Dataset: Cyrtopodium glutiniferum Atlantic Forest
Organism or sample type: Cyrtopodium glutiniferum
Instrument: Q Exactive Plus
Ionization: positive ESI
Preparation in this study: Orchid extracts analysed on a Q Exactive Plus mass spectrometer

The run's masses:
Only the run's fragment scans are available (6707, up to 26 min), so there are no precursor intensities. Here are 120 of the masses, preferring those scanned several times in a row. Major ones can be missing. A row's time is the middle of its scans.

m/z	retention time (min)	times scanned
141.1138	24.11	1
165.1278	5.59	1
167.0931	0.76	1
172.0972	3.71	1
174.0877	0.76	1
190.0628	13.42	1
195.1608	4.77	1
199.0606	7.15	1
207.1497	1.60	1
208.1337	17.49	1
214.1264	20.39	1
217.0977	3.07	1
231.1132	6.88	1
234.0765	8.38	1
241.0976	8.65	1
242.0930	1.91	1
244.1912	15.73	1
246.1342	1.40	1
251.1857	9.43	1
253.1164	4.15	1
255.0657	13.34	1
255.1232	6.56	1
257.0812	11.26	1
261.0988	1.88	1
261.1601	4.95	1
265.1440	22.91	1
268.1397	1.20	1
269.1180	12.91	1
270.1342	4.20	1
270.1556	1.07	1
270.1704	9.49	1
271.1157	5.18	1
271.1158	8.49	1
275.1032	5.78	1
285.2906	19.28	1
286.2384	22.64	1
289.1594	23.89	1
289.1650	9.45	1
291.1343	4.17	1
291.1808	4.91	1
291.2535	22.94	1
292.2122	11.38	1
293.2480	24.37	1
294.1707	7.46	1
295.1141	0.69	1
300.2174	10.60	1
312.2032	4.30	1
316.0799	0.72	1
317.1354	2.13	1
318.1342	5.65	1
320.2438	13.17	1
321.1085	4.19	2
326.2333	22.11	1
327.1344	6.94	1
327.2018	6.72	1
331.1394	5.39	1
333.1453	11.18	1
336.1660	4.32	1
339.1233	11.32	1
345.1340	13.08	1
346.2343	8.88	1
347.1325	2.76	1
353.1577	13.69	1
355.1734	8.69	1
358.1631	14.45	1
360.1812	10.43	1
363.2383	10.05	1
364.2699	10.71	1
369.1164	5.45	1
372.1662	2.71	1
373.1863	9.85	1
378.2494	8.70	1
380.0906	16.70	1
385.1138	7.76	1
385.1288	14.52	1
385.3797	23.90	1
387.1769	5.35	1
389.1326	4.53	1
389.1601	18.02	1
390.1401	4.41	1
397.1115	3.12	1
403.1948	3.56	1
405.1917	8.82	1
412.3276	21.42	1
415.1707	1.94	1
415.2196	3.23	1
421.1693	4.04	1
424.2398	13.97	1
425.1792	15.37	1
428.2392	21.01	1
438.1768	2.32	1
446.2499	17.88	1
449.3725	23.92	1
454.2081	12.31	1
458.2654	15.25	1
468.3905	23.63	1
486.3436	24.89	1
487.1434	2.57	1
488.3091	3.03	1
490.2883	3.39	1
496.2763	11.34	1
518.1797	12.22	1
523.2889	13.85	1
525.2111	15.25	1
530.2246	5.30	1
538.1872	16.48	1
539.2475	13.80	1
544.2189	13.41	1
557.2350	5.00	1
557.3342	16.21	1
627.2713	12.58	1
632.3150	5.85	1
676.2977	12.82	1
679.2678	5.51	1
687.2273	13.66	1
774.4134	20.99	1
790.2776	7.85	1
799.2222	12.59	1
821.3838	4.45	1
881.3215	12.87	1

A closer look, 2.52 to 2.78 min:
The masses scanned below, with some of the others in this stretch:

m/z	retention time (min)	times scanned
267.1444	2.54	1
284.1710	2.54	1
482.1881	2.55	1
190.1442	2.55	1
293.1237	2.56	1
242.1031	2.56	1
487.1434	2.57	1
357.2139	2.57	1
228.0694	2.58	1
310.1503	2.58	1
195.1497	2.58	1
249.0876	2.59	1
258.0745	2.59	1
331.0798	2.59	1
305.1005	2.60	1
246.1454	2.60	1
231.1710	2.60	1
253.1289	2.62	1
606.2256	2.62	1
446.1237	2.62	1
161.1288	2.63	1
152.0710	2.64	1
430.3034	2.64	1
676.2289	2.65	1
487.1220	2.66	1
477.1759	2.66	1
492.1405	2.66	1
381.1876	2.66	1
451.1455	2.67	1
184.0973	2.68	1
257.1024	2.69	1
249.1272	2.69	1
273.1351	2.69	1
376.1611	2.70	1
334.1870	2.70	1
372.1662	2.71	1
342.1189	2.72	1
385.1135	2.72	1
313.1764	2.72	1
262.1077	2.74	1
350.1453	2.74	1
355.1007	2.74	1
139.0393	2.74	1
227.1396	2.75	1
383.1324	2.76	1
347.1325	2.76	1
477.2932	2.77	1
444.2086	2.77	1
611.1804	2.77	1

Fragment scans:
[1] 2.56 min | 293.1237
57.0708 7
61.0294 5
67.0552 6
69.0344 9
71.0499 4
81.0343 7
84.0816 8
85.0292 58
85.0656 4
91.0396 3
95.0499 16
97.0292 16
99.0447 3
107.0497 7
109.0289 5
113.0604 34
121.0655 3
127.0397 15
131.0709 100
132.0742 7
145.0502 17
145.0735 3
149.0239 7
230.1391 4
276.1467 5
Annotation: Ion formula C12H21O8+; adduct and structure open. Estimated probability 1.00.
Peaks: 57.0708 C4H9+; 61.0294 C2H5O2+; 67.0552 C5H7+; 69.0344 C4H5O+; 81.0343 C5H5O+; 85.0292 C4H5O2+; 95.0499 C6H7O+; 97.0292 C5H5O2+; 107.0497 C7H7O+; 109.0289 C6H5O2+; 113.0604 C6H9O2+; 127.0397 C6H7O3+; 131.0709 C6H11O3+; 145.0502 C6H9O4+; 149.0239 C8H5O3+

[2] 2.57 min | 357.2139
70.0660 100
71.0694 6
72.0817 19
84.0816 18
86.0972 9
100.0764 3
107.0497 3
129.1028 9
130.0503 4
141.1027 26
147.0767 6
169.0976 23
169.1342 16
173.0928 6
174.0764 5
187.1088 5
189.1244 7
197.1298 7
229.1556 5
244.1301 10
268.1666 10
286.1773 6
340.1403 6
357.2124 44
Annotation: C16H29N4O5+; most likely C16H28N4O5 as [M+H]+. No structure assigned. Estimated probability 0.96.
Peaks: 70.0660 C4H8N+; 72.0817 C4H10N+; 84.0816 C5H10N+; 86.0972 C5H12N+; 129.1028 C6H13N2O+; 141.1027 C7H13N2O+; 147.0767 C5H11N2O3+; 169.0976 C8H13N2O2+; 169.1342 C9H17N2O+; 173.0928 C7H13N2O3+; 174.0764 C7H12NO4+; 187.1088 C8H15N2O3+; 189.1244 C8H17N2O3+; 197.1298 C10H17N2O2+; 229.1556 C11H21N2O3+; 244.1301 C10H18N3O4+; 268.1666 C13H22N3O3+ (loss of C3H7NO2); 286.1773 C13H24N3O4+ (loss of C3H5NO); 357.2124 C16H29N4O5+ (precursor)
Ranked candidates for C16H28N4O5 [M+H]+: 0.19 CC(N)C(=O)N1CCCC1C(=O)NC(C(=O)NC(C)C(=O)O)C(C)C (in silico); 0.81 other

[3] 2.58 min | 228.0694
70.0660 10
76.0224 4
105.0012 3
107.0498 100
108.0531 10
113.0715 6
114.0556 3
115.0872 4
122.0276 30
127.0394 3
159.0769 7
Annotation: C10H14NO3S+; most likely C10H13NO3S as [M+H]+. No structure assigned. Estimated probability 0.98. Likely class: Carboxylic acids and derivatives.
Peaks: 70.0660 C4H8N+; 76.0224 C2H6NS+; 107.0498 C7H7O+; 122.0276 C3H8NO2S+
Ranked candidates for C10H13NO3S [M+H]+: 0.12 2-[(2-hydroxyphenyl)methylamino]-3-sulfanylpropanoic acid, O=C(O)C(CS)NCc1ccccc1O; 0.88 other

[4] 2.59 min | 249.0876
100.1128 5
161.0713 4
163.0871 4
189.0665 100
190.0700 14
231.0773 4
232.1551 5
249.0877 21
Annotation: C12H13N2O4+; most likely C12H12N2O4 as [M+H]+. No structure assigned. Estimated probability 0.85.
Peaks: 189.0665 C10H9N2O2+ (loss of C2H4O2); 231.0773 C12H11N2O3+ (loss of H2O); 249.0877 C12H13N2O4+ (precursor)

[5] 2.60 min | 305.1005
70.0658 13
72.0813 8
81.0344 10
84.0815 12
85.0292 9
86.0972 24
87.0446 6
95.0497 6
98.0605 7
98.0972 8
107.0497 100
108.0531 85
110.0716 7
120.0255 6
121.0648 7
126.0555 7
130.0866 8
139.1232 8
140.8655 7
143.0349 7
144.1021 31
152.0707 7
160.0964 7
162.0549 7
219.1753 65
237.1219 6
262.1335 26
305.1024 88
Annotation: Low-mass fragments fit 143.0349 C6H7O4+, 130.0866 C6H12NO2+, 126.0555 C6H8NO2+, 110.0716 C5H8N3+, 107.0497 C7H7O+, 98.0972 C6H12N+, 98.0605 C5H8NO+, 95.0497 C6H7O+, 87.0446 C4H7O2+, 86.0972 C5H12N+, 85.0292 C4H5O2+, 84.0815 C5H10N+, 81.0344 C5H5O+, 72.0813 C4H10N+, 70.0658 C4H8N+.

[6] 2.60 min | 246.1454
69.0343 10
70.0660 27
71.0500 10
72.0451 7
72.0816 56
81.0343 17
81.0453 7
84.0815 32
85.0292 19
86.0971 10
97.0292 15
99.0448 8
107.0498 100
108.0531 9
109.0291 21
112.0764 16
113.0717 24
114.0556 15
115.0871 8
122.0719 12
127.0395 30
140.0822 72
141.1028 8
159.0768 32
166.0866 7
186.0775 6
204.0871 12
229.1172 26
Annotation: C10H20N3O4+; most likely C10H19N3O4 as [M+H]+. No structure assigned. Estimated probability 0.77. Likely class: Carboxylic acids and derivatives.
Peaks: 69.0343 C4H5O+; 70.0660 C4H8N+; 71.0500 C4H7O+; 72.0451 C3H6NO+; 72.0816 C4H10N+; 81.0343 C5H5O+; 81.0453 C4H5N2+; 84.0815 C5H10N+; 85.0292 C4H5O2+; 86.0971 C5H12N+; 97.0292 C5H5O2+; 99.0448 C5H7O2+; 107.0498 C7H7O+; 109.0291 C6H5O2+; 112.0764 C6H10NO+; 113.0717 C5H9N2O+; 114.0556 C5H8NO2+; 115.0871 C5H11N2O+; 122.0719 C6H8N3+; 127.0395 C6H7O3+; 140.0822 C6H10N3O+; 141.1028 C7H13N2O+; 159.0768 C6H11N2O3+ (loss of C4H9NO); 166.0866 C9H12NO2+; 186.0775 C8H12NO4+ (loss of C2H8N2)

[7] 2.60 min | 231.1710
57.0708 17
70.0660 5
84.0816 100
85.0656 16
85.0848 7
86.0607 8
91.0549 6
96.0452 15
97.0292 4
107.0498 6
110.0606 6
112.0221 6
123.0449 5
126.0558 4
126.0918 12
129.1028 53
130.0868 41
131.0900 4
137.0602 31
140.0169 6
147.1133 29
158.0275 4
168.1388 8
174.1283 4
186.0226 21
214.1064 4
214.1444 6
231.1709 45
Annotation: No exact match. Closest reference: Lys-C4:0, CCCC(=O)NC(CCCCN)C(=O)O ([M+H]+ 217.1547), shifted by +14.0157 (+CH2). Likely C11H22N2O3, observed as [M+H]+. Treat the relationship as a lead only.
Peaks: 70.0660 C4H8N+; 84.0816 C5H10N+; 85.0656 C5H9O+; 126.0918 C7H12NO+; 129.1028 C6H13N2O+; 130.0868 C6H12NO2+; 147.1133 C6H15N2O2+ (loss of C5H8O); 168.1388 C10H18NO+ (loss of CH5NO2); 214.1444 C11H20NO3+ (loss of NH3); 231.1709 C11H23N2O3+ (precursor)

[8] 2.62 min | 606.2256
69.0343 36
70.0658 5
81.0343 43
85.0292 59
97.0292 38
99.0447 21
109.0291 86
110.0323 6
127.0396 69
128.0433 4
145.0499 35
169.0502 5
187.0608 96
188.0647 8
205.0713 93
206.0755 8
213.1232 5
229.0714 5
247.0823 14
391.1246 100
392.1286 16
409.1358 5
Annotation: C22H40NO18+; most likely C22H36O18 as [M+NH4]+. No structure assigned. Estimated probability 0.99.
Peaks: 69.0343 C4H5O+; 81.0343 C5H5O+; 85.0292 C4H5O2+; 97.0292 C5H5O2+; 99.0447 C5H7O2+; 109.0291 C6H5O2+; 127.0396 C6H7O3+; 145.0499 C6H9O4+; 169.0502 C8H9O4+; 187.0608 C8H11O5+; 205.0713 C8H13O6+; 229.0714 C10H13O6+; 247.0823 C10H15O7+; 409.1358 C16H25O12+

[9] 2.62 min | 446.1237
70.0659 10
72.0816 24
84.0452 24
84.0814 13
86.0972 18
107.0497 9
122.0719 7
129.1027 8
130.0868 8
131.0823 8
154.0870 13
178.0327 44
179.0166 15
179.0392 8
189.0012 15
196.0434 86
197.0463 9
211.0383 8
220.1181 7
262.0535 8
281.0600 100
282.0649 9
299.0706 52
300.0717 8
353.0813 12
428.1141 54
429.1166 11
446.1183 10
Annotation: C17H24N3O9S+; most likely C17H23N3O9S as [M+H]+. No structure assigned. Estimated probability 0.94. Likely class: Carboxylic acids and derivatives.
Peaks: 70.0659 C4H8N+; 72.0816 C4H10N+; 84.0452 C4H6NO+; 84.0814 C5H10N+; 86.0972 C5H12N+; 107.0497 C7H7O+; 122.0719 C6H8N3+; 129.1027 C6H13N2O+; 130.0868 C6H12NO2+; 131.0823 C5H11N2O2+; 154.0870 C8H12NO2+; 178.0327 C9H8NOS+; 179.0166 C9H7O2S+; 179.0392 C6H11O4S+; 196.0434 C9H10NO2S+; 281.0600 C12H13N2O4S+; 299.0706 C12H15N2O5S+; 353.0813 C15H17N2O6S+ (loss of C2H7NO3); 428.1141 C17H22N3O8S+ (loss of H2O)

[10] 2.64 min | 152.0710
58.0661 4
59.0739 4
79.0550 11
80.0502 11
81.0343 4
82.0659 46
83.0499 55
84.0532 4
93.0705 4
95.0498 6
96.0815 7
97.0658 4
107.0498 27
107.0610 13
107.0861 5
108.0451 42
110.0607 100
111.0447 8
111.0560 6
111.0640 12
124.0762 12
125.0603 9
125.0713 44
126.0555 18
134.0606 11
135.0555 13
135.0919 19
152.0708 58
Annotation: Ion formula C8H10NO2+; adduct and structure open. Estimated probability 1.00.
Peaks: 79.0550 C6H7+ (loss of C2H3NO2); 80.0502 C5H6N+ (loss of C3H4O2); 82.0659 C5H8N+ (loss of C3H2O2); 83.0499 C5H7O+ (loss of C3H3NO); 93.0705 C7H9+ (loss of CHNO2); 95.0498 C6H7O+ (loss of C2H3NO); 96.0815 C6H10N+ (loss of C2O2); 107.0498 C7H7O+ (loss of CH3NO); 108.0451 C6H6NO+ (loss of C2H4O); 110.0607 C6H8NO+ (loss of C2H2O); 111.0447 C6H7O2+ (loss of C2H3N); 124.0762 C7H10NO+ (loss of CO); 125.0603 C7H9O2+ (loss of HCN); 126.0555 C6H8NO2+ (loss of C2H2); 134.0606 C8H8NO+ (loss of H2O); 152.0708 C8H10NO2+ (precursor)

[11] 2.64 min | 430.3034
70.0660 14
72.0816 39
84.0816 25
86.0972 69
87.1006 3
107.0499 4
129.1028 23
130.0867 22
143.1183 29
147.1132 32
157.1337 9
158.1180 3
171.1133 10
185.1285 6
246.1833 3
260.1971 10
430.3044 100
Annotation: C20H40N5O5+; most likely C20H39N5O5 as [M+H]+. No structure assigned. Estimated probability 0.96. Likely class: Polypeptides.
Peaks: 70.0660 C4H8N+; 72.0816 C4H10N+; 84.0816 C5H10N+; 86.0972 C5H12N+; 107.0499 C7H7O+; 129.1028 C6H13N2O+; 130.0867 C6H12NO2+; 143.1183 C7H15N2O+; 147.1132 C6H15N2O2+; 157.1337 C8H17N2O+; 158.1180 C8H16NO2+; 171.1133 C8H15N2O2+; 246.1833 C11H24N3O3+; 430.3044 C20H40N5O5+ (precursor)

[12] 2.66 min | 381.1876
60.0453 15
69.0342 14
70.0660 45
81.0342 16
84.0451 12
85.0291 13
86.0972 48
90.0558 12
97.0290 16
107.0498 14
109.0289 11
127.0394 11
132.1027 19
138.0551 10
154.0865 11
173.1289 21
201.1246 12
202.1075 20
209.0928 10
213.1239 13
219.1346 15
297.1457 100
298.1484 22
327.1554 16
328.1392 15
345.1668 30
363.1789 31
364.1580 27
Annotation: C15H29N2O9+; most likely C15H28N2O9 as [M+H]+. No structure assigned. Estimated probability 0.82.
Peaks: 60.0453 C2H6NO+; 69.0342 C4H5O+; 70.0660 C4H8N+; 81.0342 C5H5O+; 84.0451 C4H6NO+; 85.0291 C4H5O2+; 86.0972 C5H12N+; 90.0558 C3H8NO2+; 97.0290 C5H5O2+; 107.0498 C7H7O+; 109.0289 C6H5O2+; 127.0394 C6H7O3+; 132.1027 C6H14NO2+; 138.0551 C7H8NO2+; 154.0865 C8H12NO2+; 173.1289 C8H17N2O2+; 201.1246 C9H17N2O3+; 202.1075 C9H16NO4+; 209.0928 C10H13N2O3+; 213.1239 C10H17N2O3+; 219.1346 C9H19N2O4+; 297.1457 C14H21N2O5+; 345.1668 C15H25N2O7+ (loss of 2 H2O); 363.1789 C15H27N2O8+ (loss of H2O)

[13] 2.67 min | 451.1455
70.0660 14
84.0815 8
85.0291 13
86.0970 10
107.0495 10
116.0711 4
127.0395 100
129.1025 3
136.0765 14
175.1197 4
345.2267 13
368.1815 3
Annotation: Mass differences fit C12H20O10 to 127.0395. Low-mass fragments fit 136.0765 C8H10NO+, 127.0395 C6H7O3+, 107.0495 C7H7O+, 86.0970 C5H12N+, 85.0291 C4H5O2+, 84.0815 C5H10N+.

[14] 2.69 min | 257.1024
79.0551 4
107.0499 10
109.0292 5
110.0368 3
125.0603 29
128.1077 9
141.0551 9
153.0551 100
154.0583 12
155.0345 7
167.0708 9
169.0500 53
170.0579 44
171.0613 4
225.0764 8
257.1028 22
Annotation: C12H17O6+; most likely C12H16O6 as [M+H]+. No structure assigned. Estimated probability 0.78.
Peaks: 79.0551 C6H7+; 107.0499 C7H7O+; 109.0292 C6H5O2+; 125.0603 C7H9O2+; 141.0551 C7H9O3+; 153.0551 C8H9O3+; 155.0345 C7H7O4+; 167.0708 C9H11O3+ (loss of C3H6O3); 169.0500 C8H9O4+ (loss of C4H8O2); 170.0579 C8H10O4+•; 225.0764 C11H13O5+ (loss of CH4O); 257.1028 C12H17O6+ (precursor)

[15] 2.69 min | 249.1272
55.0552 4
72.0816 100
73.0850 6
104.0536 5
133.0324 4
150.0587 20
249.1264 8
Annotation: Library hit: O=C(O)C(CCSC)NC(=O)C(N)C(C)C; C10H20N2O3S; [M+H]+.
Peaks: 55.0552 C4H7+; 72.0816 C4H10N+ valine immonium; 104.0536 C4H10NS+; 133.0324 C5H9O2S+; 150.0587 C5H12NO2S+ (loss of C5H9NO); 249.1264 C10H21N2O3S+ (precursor)

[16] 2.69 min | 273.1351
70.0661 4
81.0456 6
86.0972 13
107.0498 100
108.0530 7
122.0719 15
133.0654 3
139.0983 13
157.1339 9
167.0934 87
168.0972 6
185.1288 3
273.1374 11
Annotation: Ion C14H17N4O2+; neutral C14H16N4O2, RDBE 9; structure open.
Peaks: 81.0456 C4H5N2+; 86.0972 C5H12N+; 107.0498 C7H7O+; 122.0719 C6H8N3+; 139.0983 C6H11N4+; 167.0934 C7H11N4O+; 273.1374 C14H17N4O2+ (precursor)

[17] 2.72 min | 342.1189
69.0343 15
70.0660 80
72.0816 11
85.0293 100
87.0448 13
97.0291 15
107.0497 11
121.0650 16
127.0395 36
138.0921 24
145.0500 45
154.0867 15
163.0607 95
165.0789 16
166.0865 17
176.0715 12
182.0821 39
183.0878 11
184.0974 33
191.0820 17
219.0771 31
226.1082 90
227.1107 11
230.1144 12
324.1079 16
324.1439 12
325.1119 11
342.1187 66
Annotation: C15H20NO8+; most likely C15H19NO8 as [M+H]+. No structure assigned. Estimated probability 0.85.
Peaks: 69.0343 C4H5O+; 70.0660 C4H8N+; 72.0816 C4H10N+; 85.0293 C4H5O2+; 87.0448 C4H7O2+; 97.0291 C5H5O2+; 107.0497 C7H7O+; 121.0650 C8H9O+; 127.0395 C6H7O3+; 138.0921 C8H12NO+; 145.0500 C6H9O4+; 154.0867 C8H12NO2+; 163.0607 C6H11O5+; 165.0789 C9H11NO2+•; 166.0865 C9H12NO2+; 176.0715 C10H10NO2+; 182.0821 C9H12NO3+; 184.0974 C9H14NO3+; 226.1082 C11H16NO4+; 342.1187 C15H20NO8+ (precursor)

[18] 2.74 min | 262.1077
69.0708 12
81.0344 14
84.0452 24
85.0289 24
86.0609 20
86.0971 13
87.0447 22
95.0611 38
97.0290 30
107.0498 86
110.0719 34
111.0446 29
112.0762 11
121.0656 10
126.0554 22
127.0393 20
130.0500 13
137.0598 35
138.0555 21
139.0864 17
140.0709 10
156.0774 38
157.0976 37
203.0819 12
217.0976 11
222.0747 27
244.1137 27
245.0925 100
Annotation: Low-mass fragments fit 157.0976 C7H13N2O2+, 156.0774 C6H10N3O2+, 138.0555 C7H8NO2+, 127.0393 C6H7O3+, 126.0554 C6H8NO2+, 121.0656 C8H9O+, 112.0762 C6H10NO+, 111.0446 C6H7O2+, 110.0719 C5H8N3+, 107.0498 C7H7O+, 97.0290 C5H5O2+, 95.0611 C5H7N2+, 87.0447 C4H7O2+, 86.0609 C4H8NO+, 85.0289 C4H5O2+, 84.0452 C4H6NO+, 81.0344 C5H5O+.

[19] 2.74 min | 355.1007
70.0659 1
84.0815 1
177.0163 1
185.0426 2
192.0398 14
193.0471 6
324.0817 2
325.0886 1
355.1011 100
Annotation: C14H20NaO9+; most likely C14H20O9 as [M+Na]+. No structure assigned. Estimated probability 0.93. Likely class: Organooxygen compounds. Another ion of the same compound would help confirm this.
Peaks: 177.0163 C7H6NaO4+; 185.0426 C6H10NaO5+; 192.0398 C8H9NaO4+•; 355.1011 C14H20NaO9+ (precursor)

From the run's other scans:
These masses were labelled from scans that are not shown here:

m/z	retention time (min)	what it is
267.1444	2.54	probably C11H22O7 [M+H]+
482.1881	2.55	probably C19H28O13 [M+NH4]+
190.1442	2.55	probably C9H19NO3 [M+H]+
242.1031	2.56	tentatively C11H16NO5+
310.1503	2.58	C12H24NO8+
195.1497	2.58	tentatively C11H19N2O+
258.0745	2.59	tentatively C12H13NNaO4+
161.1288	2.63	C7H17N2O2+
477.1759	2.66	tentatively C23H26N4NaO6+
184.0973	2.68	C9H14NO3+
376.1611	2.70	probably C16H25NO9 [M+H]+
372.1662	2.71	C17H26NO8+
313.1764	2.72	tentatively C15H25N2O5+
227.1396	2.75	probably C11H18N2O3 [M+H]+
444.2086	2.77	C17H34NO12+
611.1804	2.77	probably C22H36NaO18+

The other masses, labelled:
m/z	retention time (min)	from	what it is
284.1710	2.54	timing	probably [M+NH4]+ of the molecule that gives 267.1444 (C11H22O7)
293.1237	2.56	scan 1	C12H21O8+
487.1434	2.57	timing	probably [M+Na]+ of the molecule that gives 482.1881 (C19H28O13)
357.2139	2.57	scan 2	probably C16H28N4O5 [M+H]+
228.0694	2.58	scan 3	probably C10H13NO3S [M+H]+
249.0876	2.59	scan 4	probably C12H12N2O4 [M+H]+
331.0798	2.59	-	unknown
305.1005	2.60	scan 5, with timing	probably [M+K]+ of the molecule that gives 267.1444 (C11H22O7)
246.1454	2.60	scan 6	probably C10H19N3O4 [M+H]+
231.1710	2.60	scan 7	probably C11H22N2O3 [M+H]+
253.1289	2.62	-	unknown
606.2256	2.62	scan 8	probably C22H36O18 [M+NH4]+
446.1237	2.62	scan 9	probably C17H23N3O9S [M+H]+
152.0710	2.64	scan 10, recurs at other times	C8H10NO2+ (perhaps background, or a peak's tail)
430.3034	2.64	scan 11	probably C20H39N5O5 [M+H]+
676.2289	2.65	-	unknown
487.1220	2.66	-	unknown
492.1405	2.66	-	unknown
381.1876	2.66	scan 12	probably C15H28N2O9 [M+H]+
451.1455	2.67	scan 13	unknown
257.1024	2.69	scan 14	probably C12H16O6 [M+H]+
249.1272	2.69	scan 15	putatively CSCCC(NC(=O)C(N)C(C)C)C(=O)O, C10H20N2O3S [M+H]+
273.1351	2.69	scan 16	C14H17N4O2+
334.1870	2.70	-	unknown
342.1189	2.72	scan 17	probably C15H19NO8 [M+H]+
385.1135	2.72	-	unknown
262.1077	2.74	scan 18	unknown
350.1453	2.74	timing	probably [M+NH4]+ of the molecule that gives 355.1007 (C14H20O9)
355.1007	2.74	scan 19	probably C14H20O9 [M+Na]+
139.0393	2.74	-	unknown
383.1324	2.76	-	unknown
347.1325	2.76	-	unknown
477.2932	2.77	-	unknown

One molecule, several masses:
- At 2.54 min, 3 masses probably come from one molecule, C11H22O7: 267.1444 [M+H]+, 284.1710 [M+NH4]+ and 305.1005 [M+K]+.
- At 2.55 min, 2 masses probably come from one molecule, C19H28O13: 482.1881 [M+NH4]+ and 487.1434 [M+Na]+.
- At 2.74 min, 2 masses probably come from one molecule, C14H20O9: 355.1007 [M+Na]+ and 350.1453 [M+NH4]+.